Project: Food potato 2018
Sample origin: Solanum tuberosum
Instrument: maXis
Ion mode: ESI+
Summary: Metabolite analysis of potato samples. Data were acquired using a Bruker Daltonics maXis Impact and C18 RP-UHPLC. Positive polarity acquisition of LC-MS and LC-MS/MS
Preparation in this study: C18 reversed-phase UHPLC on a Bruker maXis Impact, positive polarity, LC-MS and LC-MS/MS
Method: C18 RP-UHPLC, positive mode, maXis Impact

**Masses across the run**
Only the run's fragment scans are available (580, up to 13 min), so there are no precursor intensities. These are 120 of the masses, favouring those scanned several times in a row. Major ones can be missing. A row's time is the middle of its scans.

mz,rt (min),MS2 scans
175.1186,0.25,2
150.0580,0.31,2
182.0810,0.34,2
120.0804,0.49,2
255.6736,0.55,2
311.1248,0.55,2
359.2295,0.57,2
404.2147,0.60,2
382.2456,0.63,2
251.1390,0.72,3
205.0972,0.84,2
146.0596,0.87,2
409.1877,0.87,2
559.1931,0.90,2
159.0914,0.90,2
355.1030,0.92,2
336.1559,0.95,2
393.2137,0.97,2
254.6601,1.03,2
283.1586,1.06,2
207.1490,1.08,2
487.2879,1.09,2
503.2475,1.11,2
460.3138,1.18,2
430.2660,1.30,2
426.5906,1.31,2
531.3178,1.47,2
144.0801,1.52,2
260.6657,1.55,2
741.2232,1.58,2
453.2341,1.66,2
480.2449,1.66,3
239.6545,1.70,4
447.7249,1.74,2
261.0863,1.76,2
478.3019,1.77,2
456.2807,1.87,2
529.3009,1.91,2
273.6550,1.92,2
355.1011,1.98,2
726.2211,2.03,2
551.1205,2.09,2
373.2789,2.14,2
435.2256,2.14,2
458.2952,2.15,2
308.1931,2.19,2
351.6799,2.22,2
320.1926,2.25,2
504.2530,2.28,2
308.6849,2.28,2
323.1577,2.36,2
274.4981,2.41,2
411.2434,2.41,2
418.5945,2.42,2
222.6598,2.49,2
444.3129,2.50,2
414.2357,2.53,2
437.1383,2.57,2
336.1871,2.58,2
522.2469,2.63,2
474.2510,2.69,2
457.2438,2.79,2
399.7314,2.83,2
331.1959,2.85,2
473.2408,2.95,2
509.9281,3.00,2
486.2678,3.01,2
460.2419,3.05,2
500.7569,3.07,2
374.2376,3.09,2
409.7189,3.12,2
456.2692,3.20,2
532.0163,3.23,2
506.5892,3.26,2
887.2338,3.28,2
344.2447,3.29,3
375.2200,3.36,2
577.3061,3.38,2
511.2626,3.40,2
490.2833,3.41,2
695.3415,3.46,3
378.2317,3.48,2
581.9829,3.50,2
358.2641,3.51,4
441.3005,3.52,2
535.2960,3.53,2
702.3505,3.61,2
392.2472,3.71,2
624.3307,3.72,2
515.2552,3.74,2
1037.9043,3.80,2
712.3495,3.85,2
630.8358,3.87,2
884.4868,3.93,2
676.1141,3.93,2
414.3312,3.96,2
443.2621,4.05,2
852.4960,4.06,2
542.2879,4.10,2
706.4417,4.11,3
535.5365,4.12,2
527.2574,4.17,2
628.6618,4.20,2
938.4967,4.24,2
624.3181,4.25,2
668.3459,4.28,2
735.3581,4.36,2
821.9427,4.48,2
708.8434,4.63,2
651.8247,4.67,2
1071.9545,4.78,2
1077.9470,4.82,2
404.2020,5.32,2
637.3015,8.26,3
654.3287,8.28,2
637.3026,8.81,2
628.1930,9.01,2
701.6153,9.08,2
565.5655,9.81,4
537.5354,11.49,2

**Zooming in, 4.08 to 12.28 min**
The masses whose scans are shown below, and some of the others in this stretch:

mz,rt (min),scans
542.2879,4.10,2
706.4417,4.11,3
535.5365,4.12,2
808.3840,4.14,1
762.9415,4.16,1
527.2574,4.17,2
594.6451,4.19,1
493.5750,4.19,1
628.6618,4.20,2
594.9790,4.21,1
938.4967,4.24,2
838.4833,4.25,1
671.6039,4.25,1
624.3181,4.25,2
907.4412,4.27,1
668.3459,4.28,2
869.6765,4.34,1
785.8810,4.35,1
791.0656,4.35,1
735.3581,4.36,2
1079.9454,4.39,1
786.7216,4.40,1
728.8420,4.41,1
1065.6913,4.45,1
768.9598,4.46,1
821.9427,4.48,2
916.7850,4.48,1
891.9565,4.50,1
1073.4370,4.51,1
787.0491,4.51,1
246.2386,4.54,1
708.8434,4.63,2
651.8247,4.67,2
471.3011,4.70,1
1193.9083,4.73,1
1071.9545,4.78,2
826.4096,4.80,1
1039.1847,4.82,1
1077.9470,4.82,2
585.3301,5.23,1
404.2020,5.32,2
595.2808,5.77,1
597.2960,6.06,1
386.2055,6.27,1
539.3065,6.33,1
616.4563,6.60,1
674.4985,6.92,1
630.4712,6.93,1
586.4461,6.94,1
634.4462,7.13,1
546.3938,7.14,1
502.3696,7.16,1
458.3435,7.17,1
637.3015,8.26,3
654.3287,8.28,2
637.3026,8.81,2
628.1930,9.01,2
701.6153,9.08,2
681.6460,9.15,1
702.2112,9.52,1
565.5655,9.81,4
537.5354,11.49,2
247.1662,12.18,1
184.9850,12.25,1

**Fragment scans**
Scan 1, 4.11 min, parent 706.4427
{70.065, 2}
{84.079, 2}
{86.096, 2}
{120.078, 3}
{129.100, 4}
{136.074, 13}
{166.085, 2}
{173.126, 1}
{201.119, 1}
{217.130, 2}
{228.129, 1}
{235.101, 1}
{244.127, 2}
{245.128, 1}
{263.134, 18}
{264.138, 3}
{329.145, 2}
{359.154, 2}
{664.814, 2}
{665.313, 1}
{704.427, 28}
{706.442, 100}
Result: Low-mass fragments fit 86.096 C5H12N+, 84.079 C5H10N+, 70.065 C4H8N+.

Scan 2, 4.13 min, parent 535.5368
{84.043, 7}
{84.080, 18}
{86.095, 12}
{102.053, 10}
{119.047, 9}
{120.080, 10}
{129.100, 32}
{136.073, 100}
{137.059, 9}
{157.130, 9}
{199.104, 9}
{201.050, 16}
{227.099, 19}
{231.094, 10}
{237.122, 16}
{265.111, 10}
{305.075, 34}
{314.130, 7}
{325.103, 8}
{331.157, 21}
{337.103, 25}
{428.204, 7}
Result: Low-mass fragments fit 86.095 C5H12N+, 84.080 C5H10N+.

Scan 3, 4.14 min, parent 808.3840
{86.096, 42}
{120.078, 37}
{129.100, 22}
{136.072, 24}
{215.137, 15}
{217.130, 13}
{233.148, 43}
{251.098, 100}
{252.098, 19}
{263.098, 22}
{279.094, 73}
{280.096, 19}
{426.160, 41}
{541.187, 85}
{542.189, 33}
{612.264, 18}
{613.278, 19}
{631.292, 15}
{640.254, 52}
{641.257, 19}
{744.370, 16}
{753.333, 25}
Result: Mass differences fit CH2O2 + H2O to 744.370. Low-mass fragments fit 86.096 C5H12N+.

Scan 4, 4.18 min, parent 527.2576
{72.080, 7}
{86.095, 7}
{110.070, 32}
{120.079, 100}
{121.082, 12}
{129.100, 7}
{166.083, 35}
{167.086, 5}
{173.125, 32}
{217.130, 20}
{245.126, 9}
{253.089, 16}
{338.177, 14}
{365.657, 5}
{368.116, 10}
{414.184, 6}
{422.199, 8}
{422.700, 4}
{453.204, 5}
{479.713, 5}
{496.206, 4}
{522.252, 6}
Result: Low-mass fragments fit 86.095 C5H12N+, 72.080 C4H10N+.

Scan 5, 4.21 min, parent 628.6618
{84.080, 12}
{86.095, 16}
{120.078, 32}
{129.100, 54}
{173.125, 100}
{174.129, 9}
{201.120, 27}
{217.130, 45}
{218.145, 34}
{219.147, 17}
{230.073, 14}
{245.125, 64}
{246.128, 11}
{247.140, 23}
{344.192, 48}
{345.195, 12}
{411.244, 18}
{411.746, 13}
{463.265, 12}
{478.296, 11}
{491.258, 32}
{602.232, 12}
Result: Low-mass fragments fit 86.095 C5H12N+, 84.080 C5H10N+.

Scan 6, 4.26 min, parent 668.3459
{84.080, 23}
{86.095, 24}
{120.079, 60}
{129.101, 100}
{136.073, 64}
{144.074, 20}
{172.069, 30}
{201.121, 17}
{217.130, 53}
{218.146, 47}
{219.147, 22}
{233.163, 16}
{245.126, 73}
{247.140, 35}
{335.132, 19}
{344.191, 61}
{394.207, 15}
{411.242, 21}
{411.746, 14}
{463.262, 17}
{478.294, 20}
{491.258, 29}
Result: Low-mass fragments fit 172.069 C6H10N3O3+, 86.095 C5H12N+, 84.080 C5H10N+.

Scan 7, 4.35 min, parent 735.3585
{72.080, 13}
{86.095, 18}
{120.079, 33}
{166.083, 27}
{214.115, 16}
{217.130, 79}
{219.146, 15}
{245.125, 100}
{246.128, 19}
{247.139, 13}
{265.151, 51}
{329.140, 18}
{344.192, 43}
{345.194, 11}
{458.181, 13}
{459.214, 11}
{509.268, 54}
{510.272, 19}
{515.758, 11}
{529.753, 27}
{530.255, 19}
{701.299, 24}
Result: Low-mass fragments fit 86.095 C5H12N+, 72.080 C4H10N+.

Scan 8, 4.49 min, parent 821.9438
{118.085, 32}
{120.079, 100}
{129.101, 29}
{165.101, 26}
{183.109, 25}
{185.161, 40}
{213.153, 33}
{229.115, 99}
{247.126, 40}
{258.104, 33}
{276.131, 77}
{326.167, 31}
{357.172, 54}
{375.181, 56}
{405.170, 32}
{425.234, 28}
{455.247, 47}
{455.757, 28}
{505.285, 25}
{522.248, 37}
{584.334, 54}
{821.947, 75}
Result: Low-mass fragments fit 118.085 C5H12NO2+.

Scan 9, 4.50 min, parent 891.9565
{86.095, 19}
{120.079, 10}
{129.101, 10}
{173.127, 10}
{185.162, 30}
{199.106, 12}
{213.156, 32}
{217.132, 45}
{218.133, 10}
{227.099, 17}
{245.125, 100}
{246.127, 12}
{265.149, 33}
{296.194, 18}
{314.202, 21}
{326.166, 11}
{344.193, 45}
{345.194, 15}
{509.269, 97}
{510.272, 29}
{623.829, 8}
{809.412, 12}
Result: Low-mass fragments fit 86.095 C5H12N+.

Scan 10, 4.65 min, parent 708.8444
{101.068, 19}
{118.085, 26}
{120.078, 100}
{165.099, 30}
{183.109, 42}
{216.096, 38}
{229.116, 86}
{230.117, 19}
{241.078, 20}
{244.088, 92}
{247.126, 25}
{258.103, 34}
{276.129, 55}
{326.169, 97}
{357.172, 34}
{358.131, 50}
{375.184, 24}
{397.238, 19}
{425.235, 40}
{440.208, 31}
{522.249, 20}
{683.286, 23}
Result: Low-mass fragments fit 118.085 C5H12NO2+.

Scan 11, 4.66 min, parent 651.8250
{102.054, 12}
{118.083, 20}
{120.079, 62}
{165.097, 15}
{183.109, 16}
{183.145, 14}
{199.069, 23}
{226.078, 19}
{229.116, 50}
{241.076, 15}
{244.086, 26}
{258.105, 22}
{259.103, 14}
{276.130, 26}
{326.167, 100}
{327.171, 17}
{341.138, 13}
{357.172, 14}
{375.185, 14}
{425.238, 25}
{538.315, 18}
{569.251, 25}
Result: Low-mass fragments fit 102.054 C4H8NO2+.

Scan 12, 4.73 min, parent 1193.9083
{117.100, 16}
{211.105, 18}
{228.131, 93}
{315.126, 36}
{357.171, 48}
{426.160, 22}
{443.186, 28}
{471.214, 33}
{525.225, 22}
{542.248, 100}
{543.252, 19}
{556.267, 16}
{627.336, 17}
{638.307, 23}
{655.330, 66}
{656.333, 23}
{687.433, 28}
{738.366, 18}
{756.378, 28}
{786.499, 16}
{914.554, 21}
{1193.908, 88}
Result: Low-mass fragments fit 117.100 C5H13N2O+.

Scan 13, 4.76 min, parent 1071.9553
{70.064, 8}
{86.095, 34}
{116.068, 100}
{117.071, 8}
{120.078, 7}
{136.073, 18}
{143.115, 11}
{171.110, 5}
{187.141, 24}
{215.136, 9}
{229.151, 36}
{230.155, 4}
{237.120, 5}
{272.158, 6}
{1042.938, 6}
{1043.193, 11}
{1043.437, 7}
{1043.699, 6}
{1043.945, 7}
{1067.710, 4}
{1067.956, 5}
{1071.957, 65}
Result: Low-mass fragments fit 116.068 C5H10NO2+, 86.095 C5H12N+, 70.064 C4H8N+.

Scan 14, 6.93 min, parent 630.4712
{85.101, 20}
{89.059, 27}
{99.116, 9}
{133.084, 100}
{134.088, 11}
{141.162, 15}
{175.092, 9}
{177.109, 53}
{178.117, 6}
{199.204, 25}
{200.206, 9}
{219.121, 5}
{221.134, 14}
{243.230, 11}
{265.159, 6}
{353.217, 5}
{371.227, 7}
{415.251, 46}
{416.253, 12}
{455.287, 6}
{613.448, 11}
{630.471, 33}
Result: C31H68NO11+; most likely C31H64O11 as [M+NH4]+. No structure assigned. Class: Organooxygen compounds. A better scan would help confirm this.
Assigned peaks: 630.471 C31H68NO11+ precursor; 613.448 C31H65O11+; 415.251 C18H39O10+; 371.227 C16H35O9+; 265.159 C19H21O+; 243.230 C15H31O2+; 221.134 C17H17+; 219.121 C10H19O5+; 199.204 C13H27O+; 141.162 C10H21+; 133.084 C6H13O3+; 99.116 C7H15+; 89.059 C4H9O2+; 85.101 C6H13+

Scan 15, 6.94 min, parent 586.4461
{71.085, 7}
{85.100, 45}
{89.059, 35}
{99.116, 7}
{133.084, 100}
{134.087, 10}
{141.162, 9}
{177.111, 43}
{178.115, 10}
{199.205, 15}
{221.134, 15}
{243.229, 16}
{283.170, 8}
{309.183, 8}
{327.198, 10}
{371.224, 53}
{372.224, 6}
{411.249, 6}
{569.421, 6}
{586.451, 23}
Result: [M+NH4]+ of C29H60O10; a weak lead is CCCCCCCCCCCOCCOCCOCCOCCOCCOCCOCCOCCOCCO or something close to it. Class: Organooxygen compounds.
Assigned peaks: 586.451 C29H64NO10+ precursor; 569.421 C29H61O10+; 371.224 C16H35O9+; 327.198 C14H31O8+; 283.170 C19H23O2+; 243.229 C15H31O2+; 221.134 C17H17+; 199.205 C13H27O+; 177.111 C8H17O4+; 141.162 C10H21+; 133.084 C6H13O3+; 99.116 C7H15+; 89.059 C4H9O2+; 85.100 C6H13+; 71.085 C5H11+

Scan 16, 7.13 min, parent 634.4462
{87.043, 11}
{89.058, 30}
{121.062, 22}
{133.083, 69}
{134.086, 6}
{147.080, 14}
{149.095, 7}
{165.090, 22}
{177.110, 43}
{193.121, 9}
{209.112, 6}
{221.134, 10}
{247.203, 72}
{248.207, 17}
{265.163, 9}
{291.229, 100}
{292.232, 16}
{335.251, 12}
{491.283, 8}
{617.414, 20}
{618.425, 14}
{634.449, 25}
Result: Tentatively Nonoxynol-9, CCCCCCCCCc1ccc(OCCOCCOCCOCCOCCOCCOCCOCCOCCO)cc1 (C33H60O10, [M+NH4]+). Class: Phenol ethers.
Assigned peaks: 634.449 C33H64NO10+ precursor; 618.425 C32H60NO10+; 491.283 C24H43O10+; 291.229 C19H31O2+; 265.163 C12H25O6+; 247.203 C17H27O+; 221.134 C17H17+; 193.121 C12H17O2+; 177.110 C8H17O4+; 165.090 C10H13O2+; 149.095 C10H13O+; 147.080 C10H11O+; 89.058 C4H9O2+; 87.043 C4H7O2+
Possible structures for C33H60O10 [M+NH4]+ (probability): Nonoxynol-9, CCCCCCCCCc1ccc(OCCOCCOCCOCCOCCOCCOCCOCCOCCO)cc1 (53%); CCC(C)CCC(CC)c1ccc(OCCOCCOCCOCCOCCOCCOCCOCCOCCO)cc1 (7%); CCC(C)CC(C)(CC)c1ccc(OCCOCCOCCOCCOCCOCCOCCOCCOCCO)cc1 (6%); CCCCCCC(C)(C)c1ccc(OCCOCCOCCOCCOCCOCCOCCOCCOCCO)cc1 (5%); other (29%)

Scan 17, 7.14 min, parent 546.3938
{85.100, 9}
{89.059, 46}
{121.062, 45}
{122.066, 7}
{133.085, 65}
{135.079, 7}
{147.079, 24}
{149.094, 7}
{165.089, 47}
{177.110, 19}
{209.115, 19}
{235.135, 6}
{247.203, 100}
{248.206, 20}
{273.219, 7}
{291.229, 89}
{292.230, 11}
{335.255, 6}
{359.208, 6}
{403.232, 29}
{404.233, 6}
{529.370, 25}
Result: [M+NH4]+ of C29H52O8; a weak lead is CCCCCCCCCc1ccc(OCCOCCOCCOCCOCCOCCOCCO)cc1 or something close to it.
Assigned peaks: 529.370 C29H53O8+; 403.232 C20H35O8+; 359.208 C18H31O7+; 291.229 C19H31O2+; 273.219 C19H29O+; 247.203 C17H27O+; 209.115 C12H17O3+; 149.094 C10H13O+; 147.079 C10H11O+; 135.079 C9H11O+; 85.100 C6H13+
Possible structures for C29H52O8 [M+NH4]+ (probability): CCCCCCCCCc1ccc(OCCOCCOCCOCCOCCOCCOCCO)cc1 (21%); CCCCCCC(C)(C)c1ccc(OCCOCCOCCOCCOCCOCCOCCO)cc1 (17%); other (62%)

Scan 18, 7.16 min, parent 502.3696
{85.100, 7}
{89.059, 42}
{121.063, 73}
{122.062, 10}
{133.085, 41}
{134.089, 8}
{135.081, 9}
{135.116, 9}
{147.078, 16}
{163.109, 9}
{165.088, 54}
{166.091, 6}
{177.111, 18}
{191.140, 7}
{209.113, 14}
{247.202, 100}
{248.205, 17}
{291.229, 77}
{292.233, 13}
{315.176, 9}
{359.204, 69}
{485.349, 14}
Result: [M+NH4]+ of C27H48O7; a weak lead is CCCCCCCCCc1ccc(OCCOCCOCCOCCOCCOCCO)cc1 or something close to it.
Assigned peaks: 485.349 C27H49O7+; 359.204 C18H31O7+; 315.176 C16H27O6+; 247.202 C17H27O+; 135.116 C10H15+; 135.081 C9H11O+; 121.063 C8H9O+; 85.100 C6H13+
Possible structures for C27H48O7 [M+NH4]+ (probability): CCCCCCCCCc1ccc(OCCOCCOCCOCCOCCOCCO)cc1 (37%); CCCCCCC(C)(C)c1ccc(OCCOCCOCCOCCOCCOCCO)cc1 (29%); CCC(C)CCC(CC)c1ccc(OCCOCCOCCOCCOCCOCCO)cc1 (4%); other (30%)

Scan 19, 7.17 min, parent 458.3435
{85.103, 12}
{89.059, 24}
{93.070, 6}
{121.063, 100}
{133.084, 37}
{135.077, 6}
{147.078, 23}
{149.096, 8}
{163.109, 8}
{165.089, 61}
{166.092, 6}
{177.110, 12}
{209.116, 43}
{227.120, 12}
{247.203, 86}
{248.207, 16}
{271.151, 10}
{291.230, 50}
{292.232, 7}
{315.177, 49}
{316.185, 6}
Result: C25H48NO6+; most likely C25H44O6 as [M+NH4]+. No structure assigned. A better scan would help confirm this.
Assigned peaks: 315.177 C16H27O6+; 271.151 C14H23O5+; 247.203 C17H27O+; 209.116 C12H17O3+; 165.089 C10H13O2+; 149.096 C10H13O+; 93.070 C7H9+; 85.103 C6H13+
Possible structures for C25H44O6 [M+NH4]+ (probability): CCCCCCC(C)(C)c1ccc(OCCOCCOCCOCCOCCO)cc1 (23%); CCCCCCCCCc1ccc(OCCOCCOCCOCCOCCO)cc1 (11%); other (66%)

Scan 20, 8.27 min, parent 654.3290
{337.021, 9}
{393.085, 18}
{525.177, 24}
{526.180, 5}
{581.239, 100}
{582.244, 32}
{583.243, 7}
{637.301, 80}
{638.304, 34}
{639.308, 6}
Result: Mass differences fit NH3 to 637.301. Ranked ion formulas (unconfirmed): C36H48NO10+ 0.27; C42H44N3O4+ 0.14.

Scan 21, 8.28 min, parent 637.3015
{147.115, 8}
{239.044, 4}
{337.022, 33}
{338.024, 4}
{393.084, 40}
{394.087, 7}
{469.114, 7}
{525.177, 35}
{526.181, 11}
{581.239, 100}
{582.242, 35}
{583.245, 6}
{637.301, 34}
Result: Tentative composition C33H51O8P2+.
Assigned peaks: 637.301 C33H51O8P2+ precursor; 581.239 C29H43O8P2+; 525.177 C25H35O8P2+; 469.114 C21H27O8P2+; 393.084 C15H23O8P2+; 147.115 C11H15+

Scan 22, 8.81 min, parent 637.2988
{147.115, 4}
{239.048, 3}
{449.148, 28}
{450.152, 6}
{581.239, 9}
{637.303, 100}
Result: Mass differences fit C4H8 to 581.239. Ranked ion formulas (unconfirmed): C36H45O10+ 0.17.

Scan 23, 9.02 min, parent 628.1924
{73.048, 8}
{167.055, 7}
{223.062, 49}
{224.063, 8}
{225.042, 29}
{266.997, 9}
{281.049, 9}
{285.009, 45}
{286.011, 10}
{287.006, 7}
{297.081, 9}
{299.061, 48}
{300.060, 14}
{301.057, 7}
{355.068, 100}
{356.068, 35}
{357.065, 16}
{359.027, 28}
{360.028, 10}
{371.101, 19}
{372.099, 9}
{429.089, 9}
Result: Likely siloxane background ion.

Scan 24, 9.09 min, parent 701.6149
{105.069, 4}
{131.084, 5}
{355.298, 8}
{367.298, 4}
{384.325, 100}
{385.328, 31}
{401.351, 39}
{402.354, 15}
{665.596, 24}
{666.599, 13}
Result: Tentative composition C44H81N2O4+. Class: Fatty Acyls.
Assigned peaks: 665.596 C44H77N2O2+; 401.351 C26H45N2O+; 384.325 C26H42NO+; 131.084 C10H11+; 105.069 C8H9+
Possible structures for C44H80N2O4 [M+H]+ (probability): CCCCCCC(O)CCCCCCCCCCC(=O)NCc1cccc(CNC(=O)CCCCCCCCCCC(O)CCCCCC)c1 (28%); CCCCCCC(O)CCCCCCCCCCC(=O)NCc1ccc(CNC(=O)CCCCCCCCCCC(O)CCCCCC)cc1 (17%); CCCCCCCC(O)CCCCCCCCCC(=O)NCc1cccc(CNC(=O)CCCCCCCCCC(O)CCCCCCC)c1 (3%); other (52%)

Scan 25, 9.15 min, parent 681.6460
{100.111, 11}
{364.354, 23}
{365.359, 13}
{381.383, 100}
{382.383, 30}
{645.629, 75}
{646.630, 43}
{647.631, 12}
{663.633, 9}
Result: [M+H]+ of C42H84N2O4; a weak lead is CCCCCCC(O)CCCCCCCCCCC(=O)NCCCCCCNC(=O)CCCCCCCCCCC(O)CCCCCC or something close to it. Class: Fatty Acyls.
Assigned peaks: 663.633 C42H83N2O3+; 645.629 C42H81N2O2+; 381.383 C24H49N2O+; 364.354 C24H46NO+; 100.111 C6H14N+

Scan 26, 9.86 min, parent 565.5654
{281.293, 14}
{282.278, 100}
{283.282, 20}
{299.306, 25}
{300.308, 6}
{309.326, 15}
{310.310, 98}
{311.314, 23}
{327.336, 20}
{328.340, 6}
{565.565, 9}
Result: Likely N-[2-(hexadecanoylamino)ethyl]octadecanamide, CCCCCCCCCCCCCCCCCC(=O)NCCNC(=O)CCCCCCCCCCCCCCC or a close isomer (C36H72N2O2, [M+H]+). Class: Fatty Acyls.
Assigned peaks: 565.565 C36H73N2O2+ precursor; 327.336 C20H43N2O+; 310.310 C20H40NO+; 309.326 C20H41N2+; 299.306 C18H39N2O+; 282.278 C18H36NO+; 281.293 C18H37N2+

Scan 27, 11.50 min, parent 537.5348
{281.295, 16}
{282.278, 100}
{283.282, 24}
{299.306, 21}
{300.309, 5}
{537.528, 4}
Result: [M+H]+ of C34H68N2O2; a weak lead is N-[2-(hexadecanoylamino)ethyl]hexadecanamide, CCCCCCCCCCCCCCCC(=O)NCCNC(=O)CCCCCCCCCCCCCCC or something close to it.
Assigned peaks: 537.528 C34H69N2O2+ precursor; 299.306 C18H39N2O+; 282.278 C18H36NO+; 281.295 C18H37N2+

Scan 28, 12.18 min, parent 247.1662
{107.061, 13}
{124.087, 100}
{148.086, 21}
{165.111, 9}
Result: Tentative composition C12H19N6+.
Assigned peaks: 165.111 C8H13N4+; 148.086 C8H10N3+; 124.087 C6H10N3+; 107.061 C6H7N2+

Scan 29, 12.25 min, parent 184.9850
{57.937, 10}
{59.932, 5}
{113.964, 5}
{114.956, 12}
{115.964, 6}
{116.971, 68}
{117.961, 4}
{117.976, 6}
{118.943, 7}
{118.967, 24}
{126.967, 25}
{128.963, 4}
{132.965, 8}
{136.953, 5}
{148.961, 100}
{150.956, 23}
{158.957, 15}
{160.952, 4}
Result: Likely inorganic or metal-containing ion.

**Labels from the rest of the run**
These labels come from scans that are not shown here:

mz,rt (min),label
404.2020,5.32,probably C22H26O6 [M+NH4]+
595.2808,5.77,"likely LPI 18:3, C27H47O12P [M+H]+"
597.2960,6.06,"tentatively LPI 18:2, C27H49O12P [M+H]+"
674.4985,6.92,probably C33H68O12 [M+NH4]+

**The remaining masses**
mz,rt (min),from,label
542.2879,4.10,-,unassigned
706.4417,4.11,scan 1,unassigned
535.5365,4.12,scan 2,unassigned
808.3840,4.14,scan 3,unassigned
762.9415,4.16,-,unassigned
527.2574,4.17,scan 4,unassigned
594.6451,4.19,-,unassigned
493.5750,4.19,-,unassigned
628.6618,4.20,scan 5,unassigned
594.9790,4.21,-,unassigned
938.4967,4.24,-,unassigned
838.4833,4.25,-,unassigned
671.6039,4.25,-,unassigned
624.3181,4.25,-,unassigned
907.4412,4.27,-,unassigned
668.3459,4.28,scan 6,unassigned
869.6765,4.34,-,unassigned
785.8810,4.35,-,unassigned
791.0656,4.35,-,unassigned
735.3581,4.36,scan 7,unassigned
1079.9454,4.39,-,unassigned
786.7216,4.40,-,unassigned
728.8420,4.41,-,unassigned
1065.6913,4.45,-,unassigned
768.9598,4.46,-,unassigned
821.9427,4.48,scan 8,unassigned
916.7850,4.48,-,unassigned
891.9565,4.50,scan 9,unassigned
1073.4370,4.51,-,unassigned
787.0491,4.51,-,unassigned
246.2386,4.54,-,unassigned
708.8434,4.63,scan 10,unassigned
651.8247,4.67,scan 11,unassigned
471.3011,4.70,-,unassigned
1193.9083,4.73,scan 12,unassigned
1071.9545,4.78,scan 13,unassigned
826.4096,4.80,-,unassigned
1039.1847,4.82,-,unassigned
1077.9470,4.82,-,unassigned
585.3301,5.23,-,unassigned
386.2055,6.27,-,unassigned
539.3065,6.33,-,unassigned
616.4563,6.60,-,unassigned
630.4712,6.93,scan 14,probably C31H64O11 [M+NH4]+
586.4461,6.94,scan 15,"tentatively CCCCCCCCCCCOCCOCCOCCOCCOCCOCCOCCOCCOCCO or an isomer, C29H60O10 [M+NH4]+, usually a lab contaminant"
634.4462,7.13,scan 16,"tentatively Nonoxynol-9, C33H60O10 [M+NH4]+, usually a lab contaminant"
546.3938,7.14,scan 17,"tentatively CCCCCCCCCc1ccc(OCCOCCOCCOCCOCCOCCOCCO)cc1 or an isomer, C29H52O8 [M+NH4]+, usually a lab contaminant"
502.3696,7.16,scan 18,"tentatively CCCCCCCCCc1ccc(OCCOCCOCCOCCOCCOCCO)cc1 or an isomer, C27H48O7 [M+NH4]+, usually a lab contaminant"
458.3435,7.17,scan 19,probably C25H44O6 [M+NH4]+
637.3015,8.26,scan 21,tentatively C33H51O8P2+
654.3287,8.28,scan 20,unassigned
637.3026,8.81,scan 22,unassigned
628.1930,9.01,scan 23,probably a siloxane background ion
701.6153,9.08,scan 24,tentatively C44H81N2O4+
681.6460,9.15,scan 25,"tentatively CCCCCCC(O)CCCCCCCCCCC(=O)NCCCCCCNC(=O)CCCCCCCCCCC(O)CCCCCC or an isomer, C42H84N2O4 [M+H]+, usually a lab contaminant"
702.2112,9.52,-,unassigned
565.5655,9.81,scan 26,"likely N-[2-(hexadecanoylamino)ethyl]octadecanamide or an isomer, C36H72N2O2 [M+H]+, usually a lab contaminant"
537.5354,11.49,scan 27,"tentatively N-[2-(hexadecanoylamino)ethyl]hexadecanamide or an isomer, C34H68N2O2 [M+H]+, usually a lab contaminant"
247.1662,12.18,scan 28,tentatively C12H19N6+
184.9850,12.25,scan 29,probably an inorganic or metal-containing ion